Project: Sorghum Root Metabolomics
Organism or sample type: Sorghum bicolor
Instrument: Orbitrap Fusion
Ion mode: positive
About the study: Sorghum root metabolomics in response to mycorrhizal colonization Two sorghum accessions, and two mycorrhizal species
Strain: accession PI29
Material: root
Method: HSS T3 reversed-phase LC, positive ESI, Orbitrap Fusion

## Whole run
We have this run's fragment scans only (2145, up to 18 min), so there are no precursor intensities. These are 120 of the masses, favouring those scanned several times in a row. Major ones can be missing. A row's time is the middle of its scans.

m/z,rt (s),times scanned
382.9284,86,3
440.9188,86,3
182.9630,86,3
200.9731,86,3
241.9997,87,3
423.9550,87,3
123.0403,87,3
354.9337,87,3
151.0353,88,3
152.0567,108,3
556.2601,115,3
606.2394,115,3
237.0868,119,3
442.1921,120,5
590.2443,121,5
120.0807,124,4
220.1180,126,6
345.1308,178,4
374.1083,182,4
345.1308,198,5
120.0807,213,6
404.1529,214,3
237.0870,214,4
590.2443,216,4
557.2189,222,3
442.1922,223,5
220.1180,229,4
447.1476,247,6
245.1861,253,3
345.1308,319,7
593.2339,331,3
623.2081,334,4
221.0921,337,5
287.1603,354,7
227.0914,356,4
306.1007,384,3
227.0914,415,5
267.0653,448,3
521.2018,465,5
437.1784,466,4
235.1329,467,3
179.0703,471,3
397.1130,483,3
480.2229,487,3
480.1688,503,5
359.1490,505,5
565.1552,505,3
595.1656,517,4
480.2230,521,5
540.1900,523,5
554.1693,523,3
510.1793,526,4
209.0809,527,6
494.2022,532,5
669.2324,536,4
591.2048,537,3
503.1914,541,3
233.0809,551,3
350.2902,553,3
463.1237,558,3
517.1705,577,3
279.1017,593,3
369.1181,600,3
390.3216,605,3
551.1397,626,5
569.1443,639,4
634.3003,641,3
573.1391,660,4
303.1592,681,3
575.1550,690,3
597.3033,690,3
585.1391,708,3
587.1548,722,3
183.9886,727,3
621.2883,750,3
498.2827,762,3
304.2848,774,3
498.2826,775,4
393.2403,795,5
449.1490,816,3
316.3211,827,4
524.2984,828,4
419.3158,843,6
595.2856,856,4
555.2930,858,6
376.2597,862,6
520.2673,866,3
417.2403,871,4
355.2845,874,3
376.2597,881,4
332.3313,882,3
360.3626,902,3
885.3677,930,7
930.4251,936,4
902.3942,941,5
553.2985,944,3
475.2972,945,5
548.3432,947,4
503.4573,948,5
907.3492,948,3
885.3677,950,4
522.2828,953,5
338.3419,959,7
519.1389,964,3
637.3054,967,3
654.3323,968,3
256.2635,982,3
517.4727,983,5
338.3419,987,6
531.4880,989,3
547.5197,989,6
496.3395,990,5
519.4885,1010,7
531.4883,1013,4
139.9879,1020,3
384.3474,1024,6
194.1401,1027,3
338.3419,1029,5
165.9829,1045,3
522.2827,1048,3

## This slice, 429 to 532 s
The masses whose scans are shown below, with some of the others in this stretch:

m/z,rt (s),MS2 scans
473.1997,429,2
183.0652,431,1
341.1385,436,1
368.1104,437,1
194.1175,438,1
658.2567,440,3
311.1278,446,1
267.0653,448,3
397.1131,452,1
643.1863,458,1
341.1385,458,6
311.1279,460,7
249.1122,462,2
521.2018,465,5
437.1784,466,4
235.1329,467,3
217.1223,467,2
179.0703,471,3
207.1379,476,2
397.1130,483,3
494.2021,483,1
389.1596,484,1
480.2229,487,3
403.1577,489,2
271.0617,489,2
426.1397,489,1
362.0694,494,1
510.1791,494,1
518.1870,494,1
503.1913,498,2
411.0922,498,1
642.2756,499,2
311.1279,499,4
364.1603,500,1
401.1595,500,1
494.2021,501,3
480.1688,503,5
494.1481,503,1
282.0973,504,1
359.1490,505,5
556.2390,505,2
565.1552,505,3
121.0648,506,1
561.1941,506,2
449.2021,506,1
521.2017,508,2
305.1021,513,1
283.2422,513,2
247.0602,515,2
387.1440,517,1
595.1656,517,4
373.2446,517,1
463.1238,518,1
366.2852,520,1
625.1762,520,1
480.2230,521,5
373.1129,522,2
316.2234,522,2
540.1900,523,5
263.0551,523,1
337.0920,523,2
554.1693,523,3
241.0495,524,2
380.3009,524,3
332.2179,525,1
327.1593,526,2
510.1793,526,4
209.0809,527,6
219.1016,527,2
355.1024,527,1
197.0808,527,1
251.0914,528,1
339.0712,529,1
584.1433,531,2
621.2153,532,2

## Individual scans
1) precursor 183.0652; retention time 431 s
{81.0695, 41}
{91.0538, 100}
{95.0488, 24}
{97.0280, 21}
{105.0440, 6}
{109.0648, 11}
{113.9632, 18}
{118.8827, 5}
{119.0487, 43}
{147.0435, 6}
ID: Likely formula C9H10O4 ([M+H]+, ion C9H11O4+).
Peak assignments: m/z 147.0435 C9H7O2+ (2 H2O lost) | m/z 119.0487 C8H7O+ (CH2O2 + H2O lost) | m/z 109.0648 C7H9O+ (C2H2O3 lost) | m/z 97.0280 C5H5O2+ (C4H6O2 lost) | m/z 95.0488 C6H7O+ (C3H4O3 lost) | m/z 91.0538 C7H7+ (C2H4O4 lost) | m/z 81.0695 C6H9+

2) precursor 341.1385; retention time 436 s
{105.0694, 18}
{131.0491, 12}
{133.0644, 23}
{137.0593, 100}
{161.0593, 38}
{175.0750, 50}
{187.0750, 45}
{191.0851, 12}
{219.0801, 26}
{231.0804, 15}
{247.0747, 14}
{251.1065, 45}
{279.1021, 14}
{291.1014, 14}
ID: Ion formula C20H21O5+; adduct and structure open.
Peak assignments: m/z 291.1014 C19H15O3+ | m/z 251.1065 C17H15O2+ (C3H6O3 lost) | m/z 247.0747 C17H11O2+ | m/z 231.0804 C17H11O+ | m/z 219.0801 C16H11O+ | m/z 191.0851 C15H11+ | m/z 187.0750 C12H11O2+ | m/z 175.0750 C11H11O2+ | m/z 161.0593 C10H9O2+ | m/z 137.0593 C8H9O2+ | m/z 133.0644 C9H9O+ | m/z 131.0491 C9H7O+ | m/z 105.0694 C8H9+

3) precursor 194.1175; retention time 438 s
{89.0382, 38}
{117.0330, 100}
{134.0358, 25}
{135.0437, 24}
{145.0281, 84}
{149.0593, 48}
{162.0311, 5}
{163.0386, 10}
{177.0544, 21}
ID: Ion formula C11H16NO2+; adduct and structure open.
Peak assignments: m/z 149.0593 C9H9O2+ (C2H7N lost) | m/z 135.0437 C8H7O2+ (C3H9N lost) | m/z 134.0358 C8H6O2+• | m/z 117.0330 C8H5O+ | m/z 89.0382 C7H5+

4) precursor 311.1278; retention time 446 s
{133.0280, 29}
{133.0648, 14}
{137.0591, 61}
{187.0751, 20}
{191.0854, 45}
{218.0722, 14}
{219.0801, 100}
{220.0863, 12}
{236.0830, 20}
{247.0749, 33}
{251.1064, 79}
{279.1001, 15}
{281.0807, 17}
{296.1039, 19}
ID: Ion formula C19H19O4+; adduct and structure open.
Peak assignments: m/z 296.1039 C18H16O4+• | m/z 281.0807 C17H13O4+ (C2H6 lost) | m/z 279.1001 C18H15O3+ (CH4O lost) | m/z 251.1064 C17H15O2+ (C2H4O2 lost) | m/z 247.0749 C17H11O2+ | m/z 236.0830 C16H12O2+• | m/z 219.0801 C16H11O+ (C3H8O3 lost) | m/z 218.0722 C16H10O+• | m/z 191.0854 C15H11+ | m/z 187.0751 C12H11O2+ | m/z 137.0591 C8H9O2+ | m/z 133.0648 C9H9O+ | m/z 133.0280 C8H5O2+

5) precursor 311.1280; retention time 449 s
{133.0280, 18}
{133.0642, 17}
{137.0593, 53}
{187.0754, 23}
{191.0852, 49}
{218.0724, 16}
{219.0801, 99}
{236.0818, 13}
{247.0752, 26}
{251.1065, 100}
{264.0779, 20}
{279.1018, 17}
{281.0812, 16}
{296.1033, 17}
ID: Ion formula C19H19O4+; adduct and structure open.
Peak assignments: m/z 296.1033 C18H16O4+• | m/z 264.0779 C17H12O3+• | m/z 251.1065 C17H15O2+ (C2H4O2 lost) | m/z 247.0752 C17H11O2+ | m/z 236.0818 C16H12O2+• | m/z 219.0801 C16H11O+ (C3H8O3 lost) | m/z 218.0724 C16H10O+• | m/z 191.0852 C15H11+ | m/z 187.0754 C12H11O2+ | m/z 137.0593 C8H9O2+ | m/z 133.0642 C9H9O+ | m/z 133.0280 C8H5O2+

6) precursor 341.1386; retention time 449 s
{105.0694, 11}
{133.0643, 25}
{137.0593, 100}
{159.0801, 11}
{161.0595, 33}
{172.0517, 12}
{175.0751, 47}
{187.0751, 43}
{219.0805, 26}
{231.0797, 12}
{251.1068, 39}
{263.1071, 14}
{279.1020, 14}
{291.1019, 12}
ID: Ion formula C20H21O5+; adduct and structure open.
Peak assignments: m/z 251.1068 C17H15O2+ (C3H6O3 lost) | m/z 231.0797 C17H11O+ | m/z 219.0805 C16H11O+ | m/z 187.0751 C12H11O2+ | m/z 175.0751 C11H11O2+ | m/z 172.0517 C11H8O2+• | m/z 161.0595 C10H9O2+ | m/z 159.0801 C11H11O+ | m/z 137.0593 C8H9O2+ | m/z 133.0643 C9H9O+ | m/z 105.0694 C8H9+
Chance of each structure for C20H22O6 [M+H-H2O]+: Dehydrodiconiferyl alcohol, COc1cc(C2Oc3c(OC)cc(C=CCO)cc3C2CO)ccc1O: 9% | COc1cc(C2Oc3cc(C=CCO)cc(OC)c3C2CO)ccc1O: 3% | not listed: 88%

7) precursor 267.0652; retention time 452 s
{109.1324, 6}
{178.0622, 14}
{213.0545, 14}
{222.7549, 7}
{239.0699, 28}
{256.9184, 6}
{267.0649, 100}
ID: Ion formula C16H11O4+; adduct and structure open.
Peak assignments: m/z 267.0649 C16H11O4+ (precursor) | m/z 239.0699 C15H11O3+ (CO lost) | m/z 213.0545 C13H9O3+ (C3H2O lost)

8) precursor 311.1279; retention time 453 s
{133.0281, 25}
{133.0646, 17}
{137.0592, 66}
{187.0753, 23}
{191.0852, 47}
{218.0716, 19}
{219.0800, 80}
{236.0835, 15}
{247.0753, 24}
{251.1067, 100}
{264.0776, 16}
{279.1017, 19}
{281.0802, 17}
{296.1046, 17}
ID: Ion formula C19H19O4+; adduct and structure open.
Peak assignments: m/z 281.0802 C17H13O4+ (C2H6 lost) | m/z 264.0776 C17H12O3+• | m/z 251.1067 C17H15O2+ (C2H4O2 lost) | m/z 247.0753 C17H11O2+ | m/z 219.0800 C16H11O+ (C3H8O3 lost) | m/z 218.0716 C16H10O+• | m/z 191.0852 C15H11+ | m/z 187.0753 C12H11O2+ | m/z 137.0592 C8H9O2+ | m/z 133.0646 C9H9O+ | m/z 133.0281 C8H5O2+

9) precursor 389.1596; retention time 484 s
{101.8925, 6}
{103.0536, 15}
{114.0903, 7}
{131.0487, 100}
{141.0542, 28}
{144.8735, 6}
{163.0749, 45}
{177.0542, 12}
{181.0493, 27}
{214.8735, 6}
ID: Likely formula C21H24O7 ([M+H]+, ion C21H25O7+).
Peak assignments: m/z 181.0493 C9H9O4+ | m/z 177.0542 C10H9O3+ | m/z 163.0749 C10H11O2+ | m/z 141.0542 C7H9O3+ | m/z 131.0487 C9H7O+ | m/z 103.0536 C8H7+

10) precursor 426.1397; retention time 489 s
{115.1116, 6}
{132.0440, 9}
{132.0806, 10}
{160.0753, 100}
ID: Ion formula C19H24NO10+; adduct and structure open.
Peak assignments: m/z 160.0753 C10H10NO+ | m/z 132.0806 C9H10N+ | m/z 132.0440 C8H6NO+ | m/z 115.1116 C7H15O+

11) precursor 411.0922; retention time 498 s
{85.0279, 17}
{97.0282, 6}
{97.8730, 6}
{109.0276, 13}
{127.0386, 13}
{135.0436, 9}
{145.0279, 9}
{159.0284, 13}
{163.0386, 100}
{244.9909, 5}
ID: Ion formula C18H19O11+; adduct and structure open.
Peak assignments: m/z 163.0386 C9H7O3+ | m/z 159.0284 C6H7O5+ | m/z 145.0279 C9H5O2+ | m/z 135.0436 C8H7O2+ | m/z 127.0386 C6H7O3+ | m/z 109.0276 C6H5O2+ | m/z 97.0282 C5H5O2+ | m/z 85.0279 C4H5O2+

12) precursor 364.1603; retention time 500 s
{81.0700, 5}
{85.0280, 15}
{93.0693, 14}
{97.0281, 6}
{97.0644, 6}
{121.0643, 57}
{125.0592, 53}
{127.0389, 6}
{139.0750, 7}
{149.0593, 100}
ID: Ion formula C15H26NO9+; adduct and structure open. Likely class: Prenol lipids.
Peak assignments: m/z 149.0593 C9H9O2+ | m/z 139.0750 C8H11O2+ | m/z 127.0389 C6H7O3+ | m/z 125.0592 C7H9O2+ | m/z 121.0643 C8H9O+ | m/z 97.0644 C6H9O+ | m/z 97.0281 C5H5O2+ | m/z 93.0693 C7H9+ | m/z 85.0280 C4H5O2+ | m/z 81.0700 C6H9+

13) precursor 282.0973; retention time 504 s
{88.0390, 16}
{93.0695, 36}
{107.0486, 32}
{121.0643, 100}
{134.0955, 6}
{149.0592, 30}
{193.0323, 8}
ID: Likely formula C13H15NO6 ([M+H]+, ion C13H16NO6+).
Peak assignments: m/z 149.0592 C9H9O2+ | m/z 134.0955 C9H12N+ | m/z 121.0643 C8H9O+ | m/z 107.0486 C7H7O+ | m/z 93.0695 C7H9+ | m/z 88.0390 C3H6NO2+

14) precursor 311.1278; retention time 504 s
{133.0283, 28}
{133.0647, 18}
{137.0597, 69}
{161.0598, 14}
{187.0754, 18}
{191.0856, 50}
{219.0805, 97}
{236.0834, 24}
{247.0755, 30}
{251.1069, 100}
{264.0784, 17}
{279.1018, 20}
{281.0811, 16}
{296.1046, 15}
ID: Ion formula C19H19O4+; adduct and structure open.
Peak assignments: m/z 247.0755 C17H11O2+ | m/z 236.0834 C16H12O2+• | m/z 219.0805 C16H11O+ (C3H8O3 lost) | m/z 191.0856 C15H11+ | m/z 187.0754 C12H11O2+ | m/z 161.0598 C10H9O2+ | m/z 137.0597 C8H9O2+ | m/z 133.0647 C9H9O+ | m/z 133.0283 C8H5O2+

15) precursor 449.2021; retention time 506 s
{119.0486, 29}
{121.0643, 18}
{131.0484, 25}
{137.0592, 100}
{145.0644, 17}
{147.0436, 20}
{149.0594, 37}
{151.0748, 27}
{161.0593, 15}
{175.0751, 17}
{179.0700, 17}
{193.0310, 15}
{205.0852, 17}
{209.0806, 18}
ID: Level 4: C20H32O11 | [M+H]+.
Peak assignments: m/z 209.0806 C11H13O4+ | m/z 205.0852 C12H13O3+ | m/z 179.0700 C10H11O3+ | m/z 175.0751 C11H11O2+ | m/z 161.0593 C10H9O2+ | m/z 151.0748 C9H11O2+ | m/z 149.0594 C9H9O2+ | m/z 147.0436 C9H7O2+ | m/z 145.0644 C10H9O+ | m/z 137.0592 C8H9O2+ | m/z 131.0484 C9H7O+ | m/z 121.0643 C8H9O+ | m/z 119.0486 C8H7O+

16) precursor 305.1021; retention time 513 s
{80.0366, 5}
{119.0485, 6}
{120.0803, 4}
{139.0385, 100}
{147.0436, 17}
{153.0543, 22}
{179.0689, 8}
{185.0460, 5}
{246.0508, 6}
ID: Likely formula C16H16O6 ([M+H]+, ion C16H17O6+).
Peak assignments: m/z 179.0689 C10H11O3+ | m/z 153.0543 C8H9O3+ | m/z 147.0436 C9H7O2+ | m/z 139.0385 C7H7O3+ | m/z 119.0485 C8H7O+

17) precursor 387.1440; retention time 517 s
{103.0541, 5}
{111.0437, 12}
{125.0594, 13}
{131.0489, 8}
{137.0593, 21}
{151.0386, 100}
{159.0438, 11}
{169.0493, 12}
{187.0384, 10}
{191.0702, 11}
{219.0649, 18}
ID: Likely formula C21H22O7 ([M+H]+, ion C21H23O7+).
Peak assignments: m/z 219.0649 C12H11O4+ | m/z 191.0702 C11H11O3+ | m/z 187.0384 C11H7O3+ | m/z 169.0493 C8H9O4+ | m/z 159.0438 C10H7O2+ | m/z 151.0386 C8H7O3+ | m/z 137.0593 C8H9O2+ | m/z 131.0489 C9H7O+ | m/z 125.0594 C7H9O2+ | m/z 111.0437 C6H7O2+ | m/z 103.0541 C8H7+

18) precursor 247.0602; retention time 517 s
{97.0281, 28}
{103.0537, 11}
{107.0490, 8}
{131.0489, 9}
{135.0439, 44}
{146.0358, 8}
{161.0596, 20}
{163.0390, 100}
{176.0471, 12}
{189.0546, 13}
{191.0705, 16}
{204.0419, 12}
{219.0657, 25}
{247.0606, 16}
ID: Ion formula C13H11O5+; adduct and structure open.
Peak assignments: m/z 247.0606 C13H11O5+ (precursor) | m/z 204.0419 C11H8O4+• | m/z 191.0705 C11H11O3+ (C2O2 lost) | m/z 189.0546 C11H9O3+ (C2H2O2 lost) | m/z 176.0471 C10H8O3+• | m/z 163.0390 C9H7O3+ (C4H4O2 lost) | m/z 161.0596 C10H9O2+ (C3H2O3 lost) | m/z 135.0439 C8H7O2+ | m/z 131.0489 C9H7O+ | m/z 107.0490 C7H7O+ | m/z 103.0537 C8H7+ | m/z 97.0281 C5H5O2+

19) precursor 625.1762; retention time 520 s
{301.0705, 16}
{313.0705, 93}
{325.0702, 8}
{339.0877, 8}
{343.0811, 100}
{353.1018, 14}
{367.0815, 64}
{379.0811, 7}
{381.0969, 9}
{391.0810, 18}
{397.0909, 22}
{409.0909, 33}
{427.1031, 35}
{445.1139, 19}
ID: Ion formula C28H33O16+; adduct and structure open.
Peak assignments: m/z 397.0909 C21H17O8+ | m/z 353.1018 C20H17O6+ | m/z 343.0811 C18H15O7+ | m/z 325.0702 C18H13O6+ | m/z 313.0705 C17H13O6+ | m/z 301.0705 C16H13O6+

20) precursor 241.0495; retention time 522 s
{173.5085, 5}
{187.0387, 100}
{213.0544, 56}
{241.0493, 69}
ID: Likely formula C14H8O4 ([M+H]+, ion C14H9O4+).
Peak assignments: m/z 241.0493 C14H9O4+ (precursor) | m/z 213.0544 C13H9O3+ (CO lost) | m/z 187.0387 C11H7O3+ (C3H2O lost)
Chance of each structure for C14H8O4 [M+H]+: 5,9-dihydroxyanthracene-1,4-dione, O=C1C=CC(=O)c2c1cc1c(O)cccc1c2O: 16% | 9-hydroxy-1-oxobenzo[f]chromene-2-carbaldehyde, O=Cc1coc2ccc3ccc(O)cc3c2c1=O: 7% | 6,7-dihydroxyanthracene-1,4-dione, O=C1C=CC(=O)c2cc3cc(O)c(O)cc3cc21: 4% | not listed: 73%

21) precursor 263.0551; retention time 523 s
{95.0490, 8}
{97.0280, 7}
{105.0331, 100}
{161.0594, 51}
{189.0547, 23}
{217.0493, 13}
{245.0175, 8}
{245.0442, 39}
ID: Likely formula C13H10O6 ([M+H]+, ion C13H11O6+).
Peak assignments: m/z 245.0442 C13H9O5+ (H2O lost) | m/z 217.0493 C12H9O4+ (CH2O2 lost) | m/z 189.0547 C11H9O3+ (C2H2O3 lost) | m/z 161.0594 C10H9O2+ | m/z 105.0331 C7H5O+ | m/z 97.0280 C5H5O2+ | m/z 95.0490 C6H7O+

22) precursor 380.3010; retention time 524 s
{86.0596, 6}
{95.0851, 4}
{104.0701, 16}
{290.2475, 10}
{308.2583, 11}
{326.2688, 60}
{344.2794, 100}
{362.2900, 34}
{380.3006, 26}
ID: Likely formula C19H41NO6 ([M+H]+, ion C19H42NO6+).
Peak assignments: m/z 380.3006 C19H42NO6+ (precursor) | m/z 362.2900 C19H40NO5+ (H2O lost) | m/z 344.2794 C19H38NO4+ (2 H2O lost) | m/z 326.2688 C19H36NO3+ (3 H2O lost) | m/z 308.2583 C19H34NO2+ | m/z 290.2475 C19H32NO+ | m/z 104.0701 C4H10NO2+ | m/z 95.0851 C7H11+ | m/z 86.0596 C4H8NO+

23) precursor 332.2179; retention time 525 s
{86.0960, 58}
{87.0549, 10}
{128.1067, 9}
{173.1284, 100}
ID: Likely formula C15H29N3O5 ([M+H]+, ion C15H30N3O5+).
Peak assignments: m/z 173.1284 C8H17N2O2+ | m/z 128.1067 C7H14NO+ | m/z 87.0549 C3H7N2O+ | m/z 86.0960 C5H12N+
Chance of each structure for C15H29N3O5 [M+H]+: Ser-Ile-Ile, CCC(C)C(NC(=O)C(NC(=O)C(N)CO)C(C)CC)C(=O)O: 16% | Ser-Ile-Leu, CCC(C)C(NC(=O)C(N)CO)C(=O)NC(CC(C)C)C(=O)O: 10% | Ser-Leu-Leu, CC(C)CC(NC(=O)C(CC(C)C)NC(=O)C(N)CO)C(=O)O: 4% | Ser-Leu-Ile, CCC(C)C(NC(=O)C(CC(C)C)NC(=O)C(N)CO)C(=O)O: 4% | not listed: 66%

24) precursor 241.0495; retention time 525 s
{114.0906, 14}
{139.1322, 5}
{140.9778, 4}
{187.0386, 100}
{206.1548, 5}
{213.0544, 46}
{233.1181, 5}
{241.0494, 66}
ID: Likely formula C14H8O4 ([M+H]+, ion C14H9O4+).
Peak assignments: m/z 241.0494 C14H9O4+ (precursor) | m/z 213.0544 C13H9O3+ (CO lost) | m/z 187.0386 C11H7O3+ (C3H2O lost)

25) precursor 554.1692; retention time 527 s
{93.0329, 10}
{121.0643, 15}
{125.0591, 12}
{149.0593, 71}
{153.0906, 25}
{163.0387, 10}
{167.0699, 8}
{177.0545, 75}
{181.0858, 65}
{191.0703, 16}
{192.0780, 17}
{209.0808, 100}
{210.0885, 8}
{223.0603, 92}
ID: Low-mass fragments fit 167.0699 C9H11O3+, 153.0906 C9H13O2+, 125.0591 C7H9O2+, 121.0643 C8H9O+, 93.0329 C6H5O+. Candidate ion formulas, none certain: C19H33NNaO16+ 0.16.

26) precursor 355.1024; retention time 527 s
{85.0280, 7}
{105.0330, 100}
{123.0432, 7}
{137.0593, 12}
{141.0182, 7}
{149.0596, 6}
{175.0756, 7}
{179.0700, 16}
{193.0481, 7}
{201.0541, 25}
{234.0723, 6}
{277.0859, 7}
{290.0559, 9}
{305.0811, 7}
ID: [M+H-H2O]+ of C16H20O10; probably O=C(OCC(O)COC1OC(C(=O)O)C(O)C(O)C1O)c1ccccc1 or a near isomer. Likely class: Organooxygen compounds.
Peak assignments: m/z 201.0541 C12H9O3+ | m/z 193.0481 C10H9O4+ | m/z 179.0700 C10H11O3+ | m/z 175.0756 C11H11O2+ | m/z 149.0596 C9H9O2+ | m/z 141.0182 C6H5O4+ | m/z 137.0593 C8H9O2+ | m/z 123.0432 C7H7O2+ | m/z 105.0330 C7H5O+ | m/z 85.0280 C4H5O2+
Chance of each structure for C16H20O10 [M+H-H2O]+: O=C(OCC(O)COC1OC(C(=O)O)C(O)C(O)C1O)c1ccccc1: 30% | O=C(OCC(CO)OC1OC(C(=O)O)C(O)C(O)C1O)c1ccccc1 (in silico): 4% | not listed: 66%

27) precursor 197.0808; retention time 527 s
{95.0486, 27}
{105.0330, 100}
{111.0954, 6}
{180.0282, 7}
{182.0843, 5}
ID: Likely formula C10H12O4 ([M+H]+, ion C10H13O4+).
Peak assignments: m/z 105.0330 C7H5O+ (C3H8O3 lost) | m/z 95.0486 C6H7O+
Chance of each structure for C10H12O4 [M+H]+: 2,3-dihydroxypropyl benzoate, O=C(OCC(O)CO)c1ccccc1: 13% | CCOC(=O)CC1(O)C=CC(=O)C=C1: 5% | not listed: 82%

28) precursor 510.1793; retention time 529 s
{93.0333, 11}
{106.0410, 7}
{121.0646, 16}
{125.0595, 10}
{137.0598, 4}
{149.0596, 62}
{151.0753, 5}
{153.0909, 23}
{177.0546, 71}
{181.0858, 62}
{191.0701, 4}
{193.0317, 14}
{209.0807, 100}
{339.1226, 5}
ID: Low-mass fragments fit 153.0909 C9H13O2+, 151.0753 C9H11O2+, 125.0595 C7H9O2+, 121.0646 C8H9O+, 93.0333 C6H5O+. Candidate ion formulas, none certain: C18H33NNaO14+ 0.39; C27H29ClN3O5+ 0.17.

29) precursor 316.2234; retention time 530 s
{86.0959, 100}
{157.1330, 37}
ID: Likely formula C15H29N3O4 ([M+H]+, ion C15H30N3O4+).
Peak assignments: m/z 157.1330 C8H17N2O+ | m/z 86.0959 C5H12N+

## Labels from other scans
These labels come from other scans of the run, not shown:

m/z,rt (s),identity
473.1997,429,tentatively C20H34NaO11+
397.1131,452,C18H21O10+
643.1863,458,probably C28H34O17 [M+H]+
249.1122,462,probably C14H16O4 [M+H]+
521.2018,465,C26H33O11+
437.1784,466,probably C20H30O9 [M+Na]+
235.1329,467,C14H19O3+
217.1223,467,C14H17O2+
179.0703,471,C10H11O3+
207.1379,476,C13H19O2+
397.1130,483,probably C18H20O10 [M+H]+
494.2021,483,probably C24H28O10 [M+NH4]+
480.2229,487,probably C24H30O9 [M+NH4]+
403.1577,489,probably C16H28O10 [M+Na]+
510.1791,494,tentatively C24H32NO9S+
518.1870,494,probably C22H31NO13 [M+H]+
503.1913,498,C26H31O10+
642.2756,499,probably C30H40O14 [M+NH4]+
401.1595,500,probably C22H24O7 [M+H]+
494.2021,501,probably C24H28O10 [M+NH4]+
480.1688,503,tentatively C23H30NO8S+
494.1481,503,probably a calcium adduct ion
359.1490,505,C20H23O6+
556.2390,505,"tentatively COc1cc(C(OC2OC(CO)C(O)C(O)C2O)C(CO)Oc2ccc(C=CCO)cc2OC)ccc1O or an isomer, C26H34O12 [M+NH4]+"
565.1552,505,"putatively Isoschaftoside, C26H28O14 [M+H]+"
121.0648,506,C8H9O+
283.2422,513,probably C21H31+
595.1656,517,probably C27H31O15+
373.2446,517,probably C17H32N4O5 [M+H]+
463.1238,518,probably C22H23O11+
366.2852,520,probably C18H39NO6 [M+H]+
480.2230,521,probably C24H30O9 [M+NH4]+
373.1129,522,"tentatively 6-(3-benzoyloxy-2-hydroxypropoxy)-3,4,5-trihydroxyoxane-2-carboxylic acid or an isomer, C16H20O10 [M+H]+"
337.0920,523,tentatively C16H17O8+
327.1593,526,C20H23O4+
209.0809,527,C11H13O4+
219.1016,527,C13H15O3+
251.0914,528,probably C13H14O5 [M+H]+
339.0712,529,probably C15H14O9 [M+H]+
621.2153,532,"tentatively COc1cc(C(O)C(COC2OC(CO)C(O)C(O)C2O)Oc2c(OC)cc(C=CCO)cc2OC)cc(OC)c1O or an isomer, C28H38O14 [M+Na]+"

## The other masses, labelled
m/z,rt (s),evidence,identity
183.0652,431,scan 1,probably C9H10O4 [M+H]+
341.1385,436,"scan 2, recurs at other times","C20H21O5+ (perhaps background, or a peak's tail)"
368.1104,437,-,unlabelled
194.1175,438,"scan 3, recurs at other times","C11H16NO2+ (perhaps background, or a peak's tail)"
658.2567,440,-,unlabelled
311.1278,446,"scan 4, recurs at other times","C19H19O4+ (perhaps background, or a peak's tail)"
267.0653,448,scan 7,C16H11O4+
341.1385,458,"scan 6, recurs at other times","C20H21O5+ (perhaps background, or a peak's tail)"
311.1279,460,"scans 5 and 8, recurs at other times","C19H19O4+ (perhaps background, or a peak's tail)"
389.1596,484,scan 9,probably C21H24O7 [M+H]+
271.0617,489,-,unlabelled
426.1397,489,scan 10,C19H24NO10+
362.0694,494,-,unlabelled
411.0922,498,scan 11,C18H19O11+
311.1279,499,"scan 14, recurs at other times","C19H19O4+ (perhaps background, or a peak's tail)"
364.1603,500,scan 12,C15H26NO9+
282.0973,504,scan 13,probably C13H15NO6 [M+H]+
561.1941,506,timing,probably [M+Na]+ of the molecule that gives 556.2390 (C26H34O12)
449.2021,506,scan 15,probably C20H32O11 [M+H]+
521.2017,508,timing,probably [M+H-H2O]+ of the molecule that gives 556.2390 (C26H34O12)
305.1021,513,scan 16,probably C16H16O6 [M+H]+
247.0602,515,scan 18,C13H11O5+
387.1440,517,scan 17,probably C21H22O7 [M+H]+
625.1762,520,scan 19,C28H33O16+
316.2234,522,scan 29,probably C15H29N3O4 [M+H]+
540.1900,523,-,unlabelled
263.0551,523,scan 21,probably C13H10O6 [M+H]+
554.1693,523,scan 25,unlabelled
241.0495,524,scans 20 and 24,probably C14H8O4 [M+H]+
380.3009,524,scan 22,probably C19H41NO6 [M+H]+
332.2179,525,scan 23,probably C15H29N3O5 [M+H]+
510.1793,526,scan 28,unlabelled
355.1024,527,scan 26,"likely O=C(OCC(O)COC1OC(C(=O)O)C(O)C(O)C1O)c1ccccc1 or an isomer, C16H20O10 [M+H-H2O]+"
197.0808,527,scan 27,probably C10H12O4 [M+H]+
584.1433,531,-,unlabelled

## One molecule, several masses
- At 505 s, 3 masses probably come from one molecule, tentatively COc1cc(C(OC2OC(CO)C(O)C(O)C2O)C(CO)Oc2ccc(C=CCO)cc2OC)ccc1O or an isomer (C26H34O12): 556.2390 [M+NH4]+, 561.1941 [M+Na]+ and 521.2017 [M+H-H2O]+.